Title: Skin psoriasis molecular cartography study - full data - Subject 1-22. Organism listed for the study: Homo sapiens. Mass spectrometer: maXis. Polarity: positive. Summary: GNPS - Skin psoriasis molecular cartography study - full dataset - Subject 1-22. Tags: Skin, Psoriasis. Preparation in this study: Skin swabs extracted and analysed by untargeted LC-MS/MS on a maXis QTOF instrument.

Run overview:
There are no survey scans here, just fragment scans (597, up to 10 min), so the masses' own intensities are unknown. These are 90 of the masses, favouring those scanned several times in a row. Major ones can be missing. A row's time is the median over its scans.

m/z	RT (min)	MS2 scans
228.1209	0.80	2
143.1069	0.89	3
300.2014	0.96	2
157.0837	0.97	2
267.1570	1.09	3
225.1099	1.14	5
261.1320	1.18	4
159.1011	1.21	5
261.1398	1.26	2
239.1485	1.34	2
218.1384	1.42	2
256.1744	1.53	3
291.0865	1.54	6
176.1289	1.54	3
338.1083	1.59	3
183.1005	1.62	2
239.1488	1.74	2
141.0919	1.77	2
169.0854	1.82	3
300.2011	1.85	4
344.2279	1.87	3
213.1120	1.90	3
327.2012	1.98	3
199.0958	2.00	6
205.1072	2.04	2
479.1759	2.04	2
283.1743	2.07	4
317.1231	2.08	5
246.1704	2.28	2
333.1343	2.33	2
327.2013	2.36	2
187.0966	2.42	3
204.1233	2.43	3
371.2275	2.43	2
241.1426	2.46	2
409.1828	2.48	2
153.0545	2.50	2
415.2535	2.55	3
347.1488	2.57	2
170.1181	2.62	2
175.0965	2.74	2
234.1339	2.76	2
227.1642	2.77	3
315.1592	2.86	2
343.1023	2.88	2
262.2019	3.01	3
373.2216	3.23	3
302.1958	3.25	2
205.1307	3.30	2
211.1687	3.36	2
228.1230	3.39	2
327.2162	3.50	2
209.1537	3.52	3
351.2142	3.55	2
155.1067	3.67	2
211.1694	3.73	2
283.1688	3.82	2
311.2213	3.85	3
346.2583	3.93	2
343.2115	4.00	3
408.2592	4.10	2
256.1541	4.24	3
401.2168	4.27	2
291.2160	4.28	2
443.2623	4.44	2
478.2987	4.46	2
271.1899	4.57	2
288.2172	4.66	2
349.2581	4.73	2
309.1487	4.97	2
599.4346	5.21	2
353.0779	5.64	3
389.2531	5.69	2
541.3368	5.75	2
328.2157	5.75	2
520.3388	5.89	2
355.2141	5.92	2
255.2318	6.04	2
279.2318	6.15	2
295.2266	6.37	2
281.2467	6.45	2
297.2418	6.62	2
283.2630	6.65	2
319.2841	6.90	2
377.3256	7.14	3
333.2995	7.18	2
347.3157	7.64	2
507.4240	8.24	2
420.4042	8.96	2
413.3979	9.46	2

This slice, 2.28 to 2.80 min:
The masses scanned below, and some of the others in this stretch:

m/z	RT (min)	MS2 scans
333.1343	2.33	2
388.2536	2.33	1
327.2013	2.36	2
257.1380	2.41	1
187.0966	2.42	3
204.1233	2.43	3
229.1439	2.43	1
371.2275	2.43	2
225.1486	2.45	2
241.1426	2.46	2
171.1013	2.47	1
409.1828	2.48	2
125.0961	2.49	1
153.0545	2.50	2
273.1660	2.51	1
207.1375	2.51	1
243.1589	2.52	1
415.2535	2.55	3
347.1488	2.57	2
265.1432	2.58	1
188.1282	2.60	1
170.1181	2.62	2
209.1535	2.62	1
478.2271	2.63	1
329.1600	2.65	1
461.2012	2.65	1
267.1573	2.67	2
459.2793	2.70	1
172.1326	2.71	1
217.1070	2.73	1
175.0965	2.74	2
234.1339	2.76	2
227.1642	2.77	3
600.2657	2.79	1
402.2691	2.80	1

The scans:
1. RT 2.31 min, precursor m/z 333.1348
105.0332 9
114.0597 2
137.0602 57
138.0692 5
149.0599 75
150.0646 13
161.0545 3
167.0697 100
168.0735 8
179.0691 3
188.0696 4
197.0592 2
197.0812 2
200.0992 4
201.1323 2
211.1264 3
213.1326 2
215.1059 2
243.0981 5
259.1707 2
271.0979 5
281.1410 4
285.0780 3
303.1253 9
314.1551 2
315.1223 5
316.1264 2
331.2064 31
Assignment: Best ion formula, uncertain: C18H21O6+. A better scan would help confirm this.
Assigned peaks: 105.0332 = C7H5O+ | 137.0602 = C8H9O2+ | 149.0599 = C9H9O2+ | 167.0697 = C9H11O3+ | 271.0979 = C16H15O4+ (C2H6O2 lost) | 303.1253 = C17H19O5+ (CH2O lost) | 315.1223 = C18H19O5+ (H2O lost)

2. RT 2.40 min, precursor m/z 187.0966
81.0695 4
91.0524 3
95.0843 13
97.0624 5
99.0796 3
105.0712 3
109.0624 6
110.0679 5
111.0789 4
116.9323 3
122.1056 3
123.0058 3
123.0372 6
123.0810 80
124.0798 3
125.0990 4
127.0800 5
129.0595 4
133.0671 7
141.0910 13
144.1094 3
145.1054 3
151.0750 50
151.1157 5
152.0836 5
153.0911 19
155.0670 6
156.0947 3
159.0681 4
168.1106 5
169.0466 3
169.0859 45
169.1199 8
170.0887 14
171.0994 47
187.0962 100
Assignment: C9H15O4+; most likely C9H14O4 as [M+H]+. No structure assigned.
Assigned peaks: 81.0695 = C6H9+ | 99.0796 = C6H11O+ (C3H4O3 lost) | 123.0810 = C8H11O+ (CH2O2 + H2O lost) | 141.0910 = C8H13O2+ (CH2O2 lost) | 151.0750 = C9H11O2+ (2 H2O lost) | 169.0859 = C9H13O3+ (H2O lost) | 187.0962 = C9H15O4+ (precursor)
Possible structures for C9H14O4 [M+H]+ (probability): dihydroaspyrone, CC(O)CC1=CC(O)C(C)OC1=O (0.07) | 2,4-dimethylhept-3-enedioic acid, CC(=CC(C)C(=O)O)CCC(=O)O (0.04) | something else (0.89)

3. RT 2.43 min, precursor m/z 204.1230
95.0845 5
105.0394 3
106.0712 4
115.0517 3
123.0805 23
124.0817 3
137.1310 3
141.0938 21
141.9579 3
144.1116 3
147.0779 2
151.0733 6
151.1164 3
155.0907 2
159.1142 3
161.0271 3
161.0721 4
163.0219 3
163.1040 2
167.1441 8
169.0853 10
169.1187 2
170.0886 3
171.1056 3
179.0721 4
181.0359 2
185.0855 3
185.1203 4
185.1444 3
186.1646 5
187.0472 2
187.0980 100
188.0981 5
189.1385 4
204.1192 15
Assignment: Elutes with scan 2, and together they fit one molecule, C9H14O4, as [M+H]+ there and [M+NH4]+ here. That would make the ion C9H18NO4+.
Assigned peaks: 95.0845 = C7H11+ | 123.0805 = C8H11O+ | 169.0853 = C9H13O3+ (H2O + NH3 lost) | 187.0980 = C9H15O4+ (NH3 lost)

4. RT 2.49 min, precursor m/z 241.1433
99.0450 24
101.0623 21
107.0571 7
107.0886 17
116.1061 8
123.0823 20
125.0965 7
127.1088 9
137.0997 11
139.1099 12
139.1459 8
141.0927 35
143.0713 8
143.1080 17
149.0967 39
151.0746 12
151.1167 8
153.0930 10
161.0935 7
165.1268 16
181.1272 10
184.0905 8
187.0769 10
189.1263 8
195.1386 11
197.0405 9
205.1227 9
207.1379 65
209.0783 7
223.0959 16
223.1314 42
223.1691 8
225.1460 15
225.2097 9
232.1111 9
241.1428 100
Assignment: Composition C13H21O4+; not identified further.

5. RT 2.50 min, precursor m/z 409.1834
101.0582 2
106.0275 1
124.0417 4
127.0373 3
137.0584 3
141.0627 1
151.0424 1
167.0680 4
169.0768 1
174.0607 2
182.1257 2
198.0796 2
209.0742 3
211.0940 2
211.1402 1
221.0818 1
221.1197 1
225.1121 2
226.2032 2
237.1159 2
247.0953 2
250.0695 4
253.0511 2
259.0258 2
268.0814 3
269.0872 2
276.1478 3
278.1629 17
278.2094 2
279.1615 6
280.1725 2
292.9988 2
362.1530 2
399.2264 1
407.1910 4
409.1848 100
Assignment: Best ion formula, uncertain: C19H30NaO8+. Another ion of the same compound would help confirm this.
Assigned peaks: 127.0373 = C4H8NaO3+ | 137.0584 = C6H10NaO2+ | 167.0680 = C7H12NaO3+ | 211.0940 = C9H16NaO4+ | 221.0818 = C12H13O4+ | 225.1121 = C12H17O4+ | 247.0953 = C12H16NaO4+ | 279.1615 = C16H23O4+ | 409.1848 = C19H30NaO8+ (precursor)

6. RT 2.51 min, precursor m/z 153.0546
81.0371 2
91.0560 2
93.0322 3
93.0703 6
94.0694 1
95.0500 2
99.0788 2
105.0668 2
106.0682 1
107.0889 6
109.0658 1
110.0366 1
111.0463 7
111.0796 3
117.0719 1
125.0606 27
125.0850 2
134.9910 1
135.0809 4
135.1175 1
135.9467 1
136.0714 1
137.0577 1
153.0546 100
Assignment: C8H9O3+; most likely C8H8O3 as [M+H]+. No structure assigned. A better scan would help confirm this.
Assigned peaks: 95.0500 = C6H7O+ (C2H2O2 lost) | 109.0658 = C7H9O+ (CO2 lost) | 125.0606 = C7H9O2+ (CO lost) | 153.0546 = C8H9O3+ (precursor)
Possible structures for C8H8O3 [M+H]+ (probability): 3-Hydroxyphenylacetic acid, O=C(O)Cc1cccc(O)c1 (0.06) | 4-methoxy-3-methylcyclohexa-3,5-diene-1,2-dione, COC1=C(C)C(=O)C(=O)C=C1 (0.04) | 4-methoxy-3-methyl-5-methylidenecyclopent-3-ene-1,2-dione, C=C1C(=O)C(=O)C(C)=C1OC (0.04) | something else (0.86)

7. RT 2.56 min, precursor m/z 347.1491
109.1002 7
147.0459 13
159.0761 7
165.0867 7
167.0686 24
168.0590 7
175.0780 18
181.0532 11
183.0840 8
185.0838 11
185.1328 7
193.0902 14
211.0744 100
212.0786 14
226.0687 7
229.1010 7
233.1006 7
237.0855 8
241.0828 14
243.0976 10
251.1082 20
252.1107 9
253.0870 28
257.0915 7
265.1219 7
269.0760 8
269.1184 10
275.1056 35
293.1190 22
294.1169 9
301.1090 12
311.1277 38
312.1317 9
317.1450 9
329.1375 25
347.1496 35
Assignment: C19H23O6+; most likely C19H22O6 as [M+H]+. No structure assigned.
Assigned peaks: 109.1002 = C8H13+ | 185.1328 = C14H17+ | 211.0744 = C14H11O2+ | 229.1010 = C18H13+ | 233.1006 = C10H17O6+ | 251.1082 = C17H15O2+ | 253.0870 = C16H13O3+ | 265.1219 = C18H17O2+ | 269.1184 = C17H17O3+ (C2H6O3 lost) | 275.1056 = C19H15O2+ | 293.1190 = C19H17O3+ (3 H2O lost) | 301.1090 = C17H17O5+ (C2H6O lost) | 311.1277 = C19H19O4+ (2 H2O lost) | 329.1375 = C19H21O5+ (H2O lost) | 347.1496 = C19H23O6+ (precursor)

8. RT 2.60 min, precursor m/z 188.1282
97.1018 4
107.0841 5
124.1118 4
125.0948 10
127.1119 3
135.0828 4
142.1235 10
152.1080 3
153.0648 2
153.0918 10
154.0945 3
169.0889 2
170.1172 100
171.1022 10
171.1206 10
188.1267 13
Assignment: C9H18NO3+; most likely C9H17NO3 as [M+H]+. No structure assigned.
Assigned peaks: 142.1235 = C8H16NO+ (CH2O2 lost) | 153.0918 = C9H13O2+ (H2O + NH3 lost) | 170.1172 = C9H16NO2+ (H2O lost) | 171.1022 = C9H15O3+ (NH3 lost) | 188.1267 = C9H18NO3+ (precursor)
Possible structures for C9H17NO3 [M+H]+ (probability): 9-amino-9-oxononanoic acid, NC(=O)CCCCCCCC(=O)O (0.31) | 3-(2-amino-2-oxoethyl)-5-methylhexanoic acid, CC(C)CC(CC(N)=O)CC(=O)O (0.05) | something else (0.64)

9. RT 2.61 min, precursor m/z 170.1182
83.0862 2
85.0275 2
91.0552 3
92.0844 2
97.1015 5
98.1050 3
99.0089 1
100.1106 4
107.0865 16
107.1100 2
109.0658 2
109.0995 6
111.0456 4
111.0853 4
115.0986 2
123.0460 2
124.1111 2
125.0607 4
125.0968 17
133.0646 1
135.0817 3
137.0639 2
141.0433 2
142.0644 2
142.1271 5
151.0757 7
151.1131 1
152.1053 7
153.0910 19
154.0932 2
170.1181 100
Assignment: Appears at about the same time as scan 8, and together they fit one molecule, C9H17NO3, as [M+H]+ there and [M+H-H2O]+ here. That would make the ion C9H16NO2+.
Assigned peaks: 83.0862 = C6H11+ (C3H5NO2 lost) | 85.0275 = C4H5O2+ (C5H11N lost) | 91.0552 = C7H7+ | 97.1015 = C7H13+ (C2H3NO2 lost) | 107.0865 = C8H11+ (CH5NO2 lost) | 109.0658 = C7H9O+ (C2H7NO lost) | 124.1111 = C8H14N+ (CH2O2 lost) | 125.0607 = C7H9O2+ (C2H7N lost) | 125.0968 = C8H13O+ (CH3NO lost) | 135.0817 = C9H11O+ (H2O + NH3 lost) | 153.0910 = C9H13O2+ (NH3 lost) | 170.1181 = C9H16NO2+ (precursor)

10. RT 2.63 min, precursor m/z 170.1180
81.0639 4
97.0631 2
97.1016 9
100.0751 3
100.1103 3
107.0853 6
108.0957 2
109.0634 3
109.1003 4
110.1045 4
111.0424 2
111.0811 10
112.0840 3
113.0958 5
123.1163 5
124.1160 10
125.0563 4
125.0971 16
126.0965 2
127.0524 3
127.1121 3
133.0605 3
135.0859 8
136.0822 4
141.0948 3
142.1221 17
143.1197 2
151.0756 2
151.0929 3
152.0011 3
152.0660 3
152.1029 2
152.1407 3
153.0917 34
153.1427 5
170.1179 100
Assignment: Appears at about the same time as scan 8, and the two masses fit one molecule, C9H17NO3, as [M+H]+ there and [M+H-H2O]+ here. The ion is then C9H16NO2+.
Assigned peaks: 97.1016 = C7H13+ (C2H3NO2 lost) | 100.0751 = C5H10NO+ (C4H6O lost) | 107.0853 = C8H11+ (CH5NO2 lost) | 109.1003 = C8H13+ (CH3NO2 lost) | 111.0811 = C7H11O+ (C2H5NO lost) | 113.0958 = C7H13O+ (C2H3NO lost) | 125.0971 = C8H13O+ (CH3NO lost) | 127.1121 = C8H15O+ (HNCO lost) | 142.1221 = C8H16NO+ (CO lost) | 153.0917 = C9H13O2+ (NH3 lost) | 170.1179 = C9H16NO2+ (precursor)

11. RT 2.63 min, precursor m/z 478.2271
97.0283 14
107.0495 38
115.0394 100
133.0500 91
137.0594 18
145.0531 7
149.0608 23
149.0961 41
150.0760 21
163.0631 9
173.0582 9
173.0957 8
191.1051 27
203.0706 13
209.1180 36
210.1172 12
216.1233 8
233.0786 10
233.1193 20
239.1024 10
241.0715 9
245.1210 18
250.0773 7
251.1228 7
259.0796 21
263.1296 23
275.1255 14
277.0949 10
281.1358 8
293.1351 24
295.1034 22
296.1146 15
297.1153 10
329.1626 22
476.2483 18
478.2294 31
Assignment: Composition C21H36NO11+; not identified further. Class: Fatty Acyls.
Assigned peaks: 97.0283 = C5H5O2+ | 107.0495 = C7H7O+ | 115.0394 = C5H7O3+ | 133.0500 = C5H9O4+ | 137.0594 = C8H9O2+ | 149.0608 = C9H9O2+ | 149.0961 = C10H13O+ | 150.0760 = C5H12NO4+ | 173.0957 = C12H13O+ | 203.0706 = C12H11O3+ | 209.1180 = C12H17O3+ | 216.1233 = C10H18NO4+ | 233.1193 = C17H15N+• | 241.0715 = C11H13O6+ | 245.1210 = C18H15N+• | 259.0796 = C11H15O7+ | 295.1034 = C11H19O9+ | 329.1626 = C19H23NO4+• | 478.2294 = C21H36NO11+ (precursor)

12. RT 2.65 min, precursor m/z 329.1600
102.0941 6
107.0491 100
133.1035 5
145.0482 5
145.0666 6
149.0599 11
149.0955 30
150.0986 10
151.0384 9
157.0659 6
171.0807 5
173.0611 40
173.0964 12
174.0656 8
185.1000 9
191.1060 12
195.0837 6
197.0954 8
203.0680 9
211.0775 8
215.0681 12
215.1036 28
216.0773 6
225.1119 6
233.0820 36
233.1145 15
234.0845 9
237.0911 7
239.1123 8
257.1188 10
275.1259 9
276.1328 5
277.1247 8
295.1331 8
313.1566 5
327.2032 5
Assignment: C16H25O7+; most likely C16H24O7 as [M+H]+. No structure assigned.
Assigned peaks: 107.0491 = C7H7O+ | 149.0599 = C9H9O2+ | 149.0955 = C10H13O+ | 151.0384 = C8H7O3+ | 157.0659 = C11H9O+ | 171.0807 = C12H11O+ | 173.0611 = C11H9O2+ | 173.0964 = C12H13O+ | 191.1060 = C12H15O2+ | 197.0954 = C14H13O+ | 225.1119 = C12H17O4+ | 233.0820 = C13H13O4+ | 239.1123 = C9H19O7+ (C7H6 lost) | 257.1188 = C16H17O3+
Possible structures for C16H24O7 [M+H]+ (probability): Rhododendrin, CC(CCc1ccc(O)cc1)OC1OC(CO)C(O)C(O)C1O (0.24) | CC(O)CCc1ccc(OC2OC(CO)C(O)C(O)C2O)cc1 (0.03) | something else (0.73)

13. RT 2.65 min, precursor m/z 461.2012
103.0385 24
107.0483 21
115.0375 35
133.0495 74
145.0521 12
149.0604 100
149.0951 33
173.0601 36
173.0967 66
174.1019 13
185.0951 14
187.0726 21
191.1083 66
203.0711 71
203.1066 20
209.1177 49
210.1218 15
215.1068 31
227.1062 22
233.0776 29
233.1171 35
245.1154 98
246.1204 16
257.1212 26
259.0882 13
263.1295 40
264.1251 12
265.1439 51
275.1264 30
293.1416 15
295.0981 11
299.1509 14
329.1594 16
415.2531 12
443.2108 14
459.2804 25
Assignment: [M+H]+ of C21H32O11; probably CC(CCc1ccc(O)cc1)OC1OC(COC2OCC(O)(CO)C2O)C(O)C(O)C1O or a near isomer.
Assigned peaks: 103.0385 = C4H7O3+ | 107.0483 = C7H7O+ | 133.0495 = C5H9O4+ | 149.0604 = C9H9O2+ | 149.0951 = C10H13O+ | 173.0601 = C11H9O2+ | 173.0967 = C12H13O+ | 185.0951 = C13H13O+ | 191.1083 = C12H15O2+ | 203.0711 = C12H11O3+ | 203.1066 = C13H15O2+ | 209.1177 = C12H17O3+ | 215.1068 = C14H15O2+ | 227.1062 = C15H15O2+ | 233.1171 = C14H17O3+ | 263.1295 = C15H19O4+ | 265.1439 = C15H21O4+ | 299.1509 = C15H23O6+ | 329.1594 = C16H25O7+
Possible structures for C21H32O11 [M+H]+ (probability): CC(CCc1ccc(O)cc1)OC1OC(COC2OCC(O)(CO)C2O)C(O)C(O)C1O (0.16) | something else (0.84)

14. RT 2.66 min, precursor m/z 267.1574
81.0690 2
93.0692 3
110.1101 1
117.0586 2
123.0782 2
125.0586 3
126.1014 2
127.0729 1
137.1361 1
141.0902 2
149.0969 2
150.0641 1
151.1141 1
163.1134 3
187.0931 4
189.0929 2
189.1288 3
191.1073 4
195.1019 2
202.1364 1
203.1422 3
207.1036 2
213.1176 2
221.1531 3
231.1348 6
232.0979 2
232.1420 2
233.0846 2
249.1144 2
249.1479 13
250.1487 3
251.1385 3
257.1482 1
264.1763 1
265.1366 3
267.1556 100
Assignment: Neutral losses: H2O to 249.1479, CH2O2 to 221.1531, CH2O2 + H2O to 203.1422. Formula candidates: C13H24NaO4+ 0.09.

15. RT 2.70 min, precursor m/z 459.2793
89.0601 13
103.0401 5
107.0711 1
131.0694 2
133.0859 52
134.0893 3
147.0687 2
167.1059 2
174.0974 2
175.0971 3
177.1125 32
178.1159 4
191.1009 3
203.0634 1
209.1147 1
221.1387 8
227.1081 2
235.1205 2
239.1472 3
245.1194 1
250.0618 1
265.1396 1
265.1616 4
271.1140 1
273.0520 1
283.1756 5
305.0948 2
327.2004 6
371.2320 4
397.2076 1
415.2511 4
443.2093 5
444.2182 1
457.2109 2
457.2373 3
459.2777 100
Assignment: [M+H]+ of C20H42O11. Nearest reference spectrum decaethylene glycol, OCCOCCOCCOCCOCCOCCOCCOCCOCCOCCO; the fit is partial, so an isomer is as likely. Belongs to Organic oxygen compounds > Organooxygen compounds.
Assigned peaks: 89.0601 = C4H9O2+ | 107.0711 = C4H11O3+ | 131.0694 = C6H11O3+ | 133.0859 = C6H13O3+ | 175.0971 = C8H15O4+ | 177.1125 = C8H17O4+ | 221.1387 = C10H21O5+ | 283.1756 = C12H27O7+ | 327.2004 = C14H31O8+ | 415.2511 = C18H39O10+ (C2H4O lost) | 459.2777 = C20H43O11+ (precursor)

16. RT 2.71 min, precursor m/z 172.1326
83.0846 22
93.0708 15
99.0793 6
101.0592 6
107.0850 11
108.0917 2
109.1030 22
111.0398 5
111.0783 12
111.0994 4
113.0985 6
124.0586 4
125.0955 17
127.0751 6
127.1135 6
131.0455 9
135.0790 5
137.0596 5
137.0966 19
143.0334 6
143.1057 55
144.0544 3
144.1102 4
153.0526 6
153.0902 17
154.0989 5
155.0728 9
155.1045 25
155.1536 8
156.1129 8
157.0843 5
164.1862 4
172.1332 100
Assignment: Composition C9H18NO2+; not identified further.
Assigned peaks: 83.0846 = C6H11+ (C3H7NO2 lost) | 93.0708 = C7H9+ | 99.0793 = C6H11O+ (C3H7NO lost) | 101.0592 = C5H9O2+ (C4H9N lost) | 107.0850 = C8H11+ | 125.0955 = C8H13O+ (CH5NO lost) | 127.0751 = C7H11O2+ (C2H7N lost) | 137.0966 = C9H13O+ (H2O + NH3 lost) | 143.1057 = C8H15O2+ (CH3N lost) | 172.1332 = C9H18NO2+ (precursor)

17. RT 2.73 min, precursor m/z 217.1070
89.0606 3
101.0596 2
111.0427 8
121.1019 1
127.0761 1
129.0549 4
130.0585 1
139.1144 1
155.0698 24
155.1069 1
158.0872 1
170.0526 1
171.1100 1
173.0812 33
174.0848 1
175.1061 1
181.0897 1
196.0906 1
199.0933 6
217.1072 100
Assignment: Tentatively Lactone G (AA-DEG), O=C1CCCCC(=O)OCCOCCO1 (C10H16O5, [M+H]+). A better scan would help confirm this.
Assigned peaks: 89.0606 = C4H9O2+ | 101.0596 = C5H9O2+ | 129.0549 = C6H9O3+ (C4H8O2 lost) | 155.0698 = C8H11O3+ (C2H6O2 lost) | 173.0812 = C8H13O4+ (C2H4O lost) | 217.1072 = C10H17O5+ (precursor)
Possible structures for C10H16O5 [M+H]+ (probability): Lactone G (AA-DEG), O=C1CCCCC(=O)OCCOCCO1 (0.58) | something else (0.42)

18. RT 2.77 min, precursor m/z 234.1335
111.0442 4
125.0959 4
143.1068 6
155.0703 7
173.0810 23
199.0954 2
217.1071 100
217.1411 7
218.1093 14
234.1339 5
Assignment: Elutes with scan 17, and the two masses fit one molecule, C10H16O5, as [M+H]+ there and [M+NH4]+ here. So this ion is probably C10H20NO5+.
Assigned peaks: 111.0442 = C6H7O2+ | 125.0959 = C8H13O+ | 143.1068 = C8H15O2+ (C2H5NO3 lost) | 155.0703 = C8H11O3+ | 173.0810 = C8H13O4+ (C2H7NO lost) | 217.1071 = C10H17O5+ (NH3 lost) | 234.1339 = C10H20NO5+ (precursor)

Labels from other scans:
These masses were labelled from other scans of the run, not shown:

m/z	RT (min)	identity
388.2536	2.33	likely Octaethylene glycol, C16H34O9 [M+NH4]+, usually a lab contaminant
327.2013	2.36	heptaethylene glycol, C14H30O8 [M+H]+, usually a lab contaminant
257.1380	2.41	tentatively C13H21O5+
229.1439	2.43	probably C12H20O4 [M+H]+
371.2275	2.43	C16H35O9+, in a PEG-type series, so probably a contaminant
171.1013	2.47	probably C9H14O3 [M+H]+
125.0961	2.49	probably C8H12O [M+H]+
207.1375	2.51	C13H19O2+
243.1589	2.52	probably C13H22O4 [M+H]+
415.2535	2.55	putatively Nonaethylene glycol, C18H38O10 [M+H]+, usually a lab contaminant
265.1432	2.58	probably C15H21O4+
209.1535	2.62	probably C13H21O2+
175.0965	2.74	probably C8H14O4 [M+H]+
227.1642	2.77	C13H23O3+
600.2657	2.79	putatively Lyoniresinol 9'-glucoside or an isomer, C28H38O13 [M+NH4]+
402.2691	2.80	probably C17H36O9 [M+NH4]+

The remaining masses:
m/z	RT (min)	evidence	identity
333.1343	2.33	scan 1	tentatively C18H21O6+
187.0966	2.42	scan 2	probably C9H14O4 [M+H]+
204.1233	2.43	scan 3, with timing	probably [M+NH4]+ of the molecule that gives 187.0966 (C9H14O4)
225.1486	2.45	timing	probably [M+H-H2O]+ of the molecule that gives 243.1589 (C13H22O4)
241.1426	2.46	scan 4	probably C13H21O4+
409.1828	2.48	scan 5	tentatively C19H30NaO8+
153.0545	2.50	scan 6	probably C8H8O3 [M+H]+
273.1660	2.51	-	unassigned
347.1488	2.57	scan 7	probably C19H22O6 [M+H]+
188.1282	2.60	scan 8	probably C9H17NO3 [M+H]+
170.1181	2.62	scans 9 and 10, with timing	probably [M+H-H2O]+ of the molecule that gives 188.1282 (C9H17NO3)
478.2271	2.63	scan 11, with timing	probably [M+NH4]+ of the molecule that gives 461.2012 (C21H32O11)
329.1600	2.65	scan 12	probably C16H24O7 [M+H]+
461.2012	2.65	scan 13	likely CC(CCc1ccc(O)cc1)OC1OC(COC2OCC(O)(CO)C2O)C(O)C(O)C1O or an isomer, C21H32O11 [M+H]+
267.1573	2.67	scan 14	unassigned
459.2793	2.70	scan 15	tentatively decaethylene glycol or an isomer, C20H42O11 [M+H]+, usually a lab contaminant
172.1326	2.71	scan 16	C9H18NO2+
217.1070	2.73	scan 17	tentatively Lactone G (AA-DEG), C10H16O5 [M+H]+, usually a lab contaminant
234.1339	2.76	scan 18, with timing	probably [M+NH4]+ of the molecule that gives 217.1070 (tentatively Lactone G (AA-DEG)), usually a lab contaminant

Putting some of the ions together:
- At 2.42 min, 2 masses probably come from one molecule, C9H14O4: 187.0966 [M+H]+ and 204.1233 [M+NH4]+.
- At 2.52 min, 2 masses probably come from one molecule, C13H22O4: 243.1589 [M+H]+ and 225.1486 [M+H-H2O]+.
- At 2.60 min, 2 masses probably come from one molecule, C9H17NO3: 188.1282 [M+H]+ and 170.1181 [M+H-H2O]+.
- At 2.65 min, 2 masses probably come from one molecule, likely CC(CCc1ccc(O)cc1)OC1OC(COC2OCC(O)(CO)C2O)C(O)C(O)C1O or an isomer (C21H32O11): 461.2012 [M+H]+ and 478.2271 [M+NH4]+.
- At 2.73 min, 2 masses probably come from one molecule, tentatively Lactone G (AA-DEG) (C10H16O5), usually a lab contaminant: 217.1070 [M+H]+ and 234.1339 [M+NH4]+.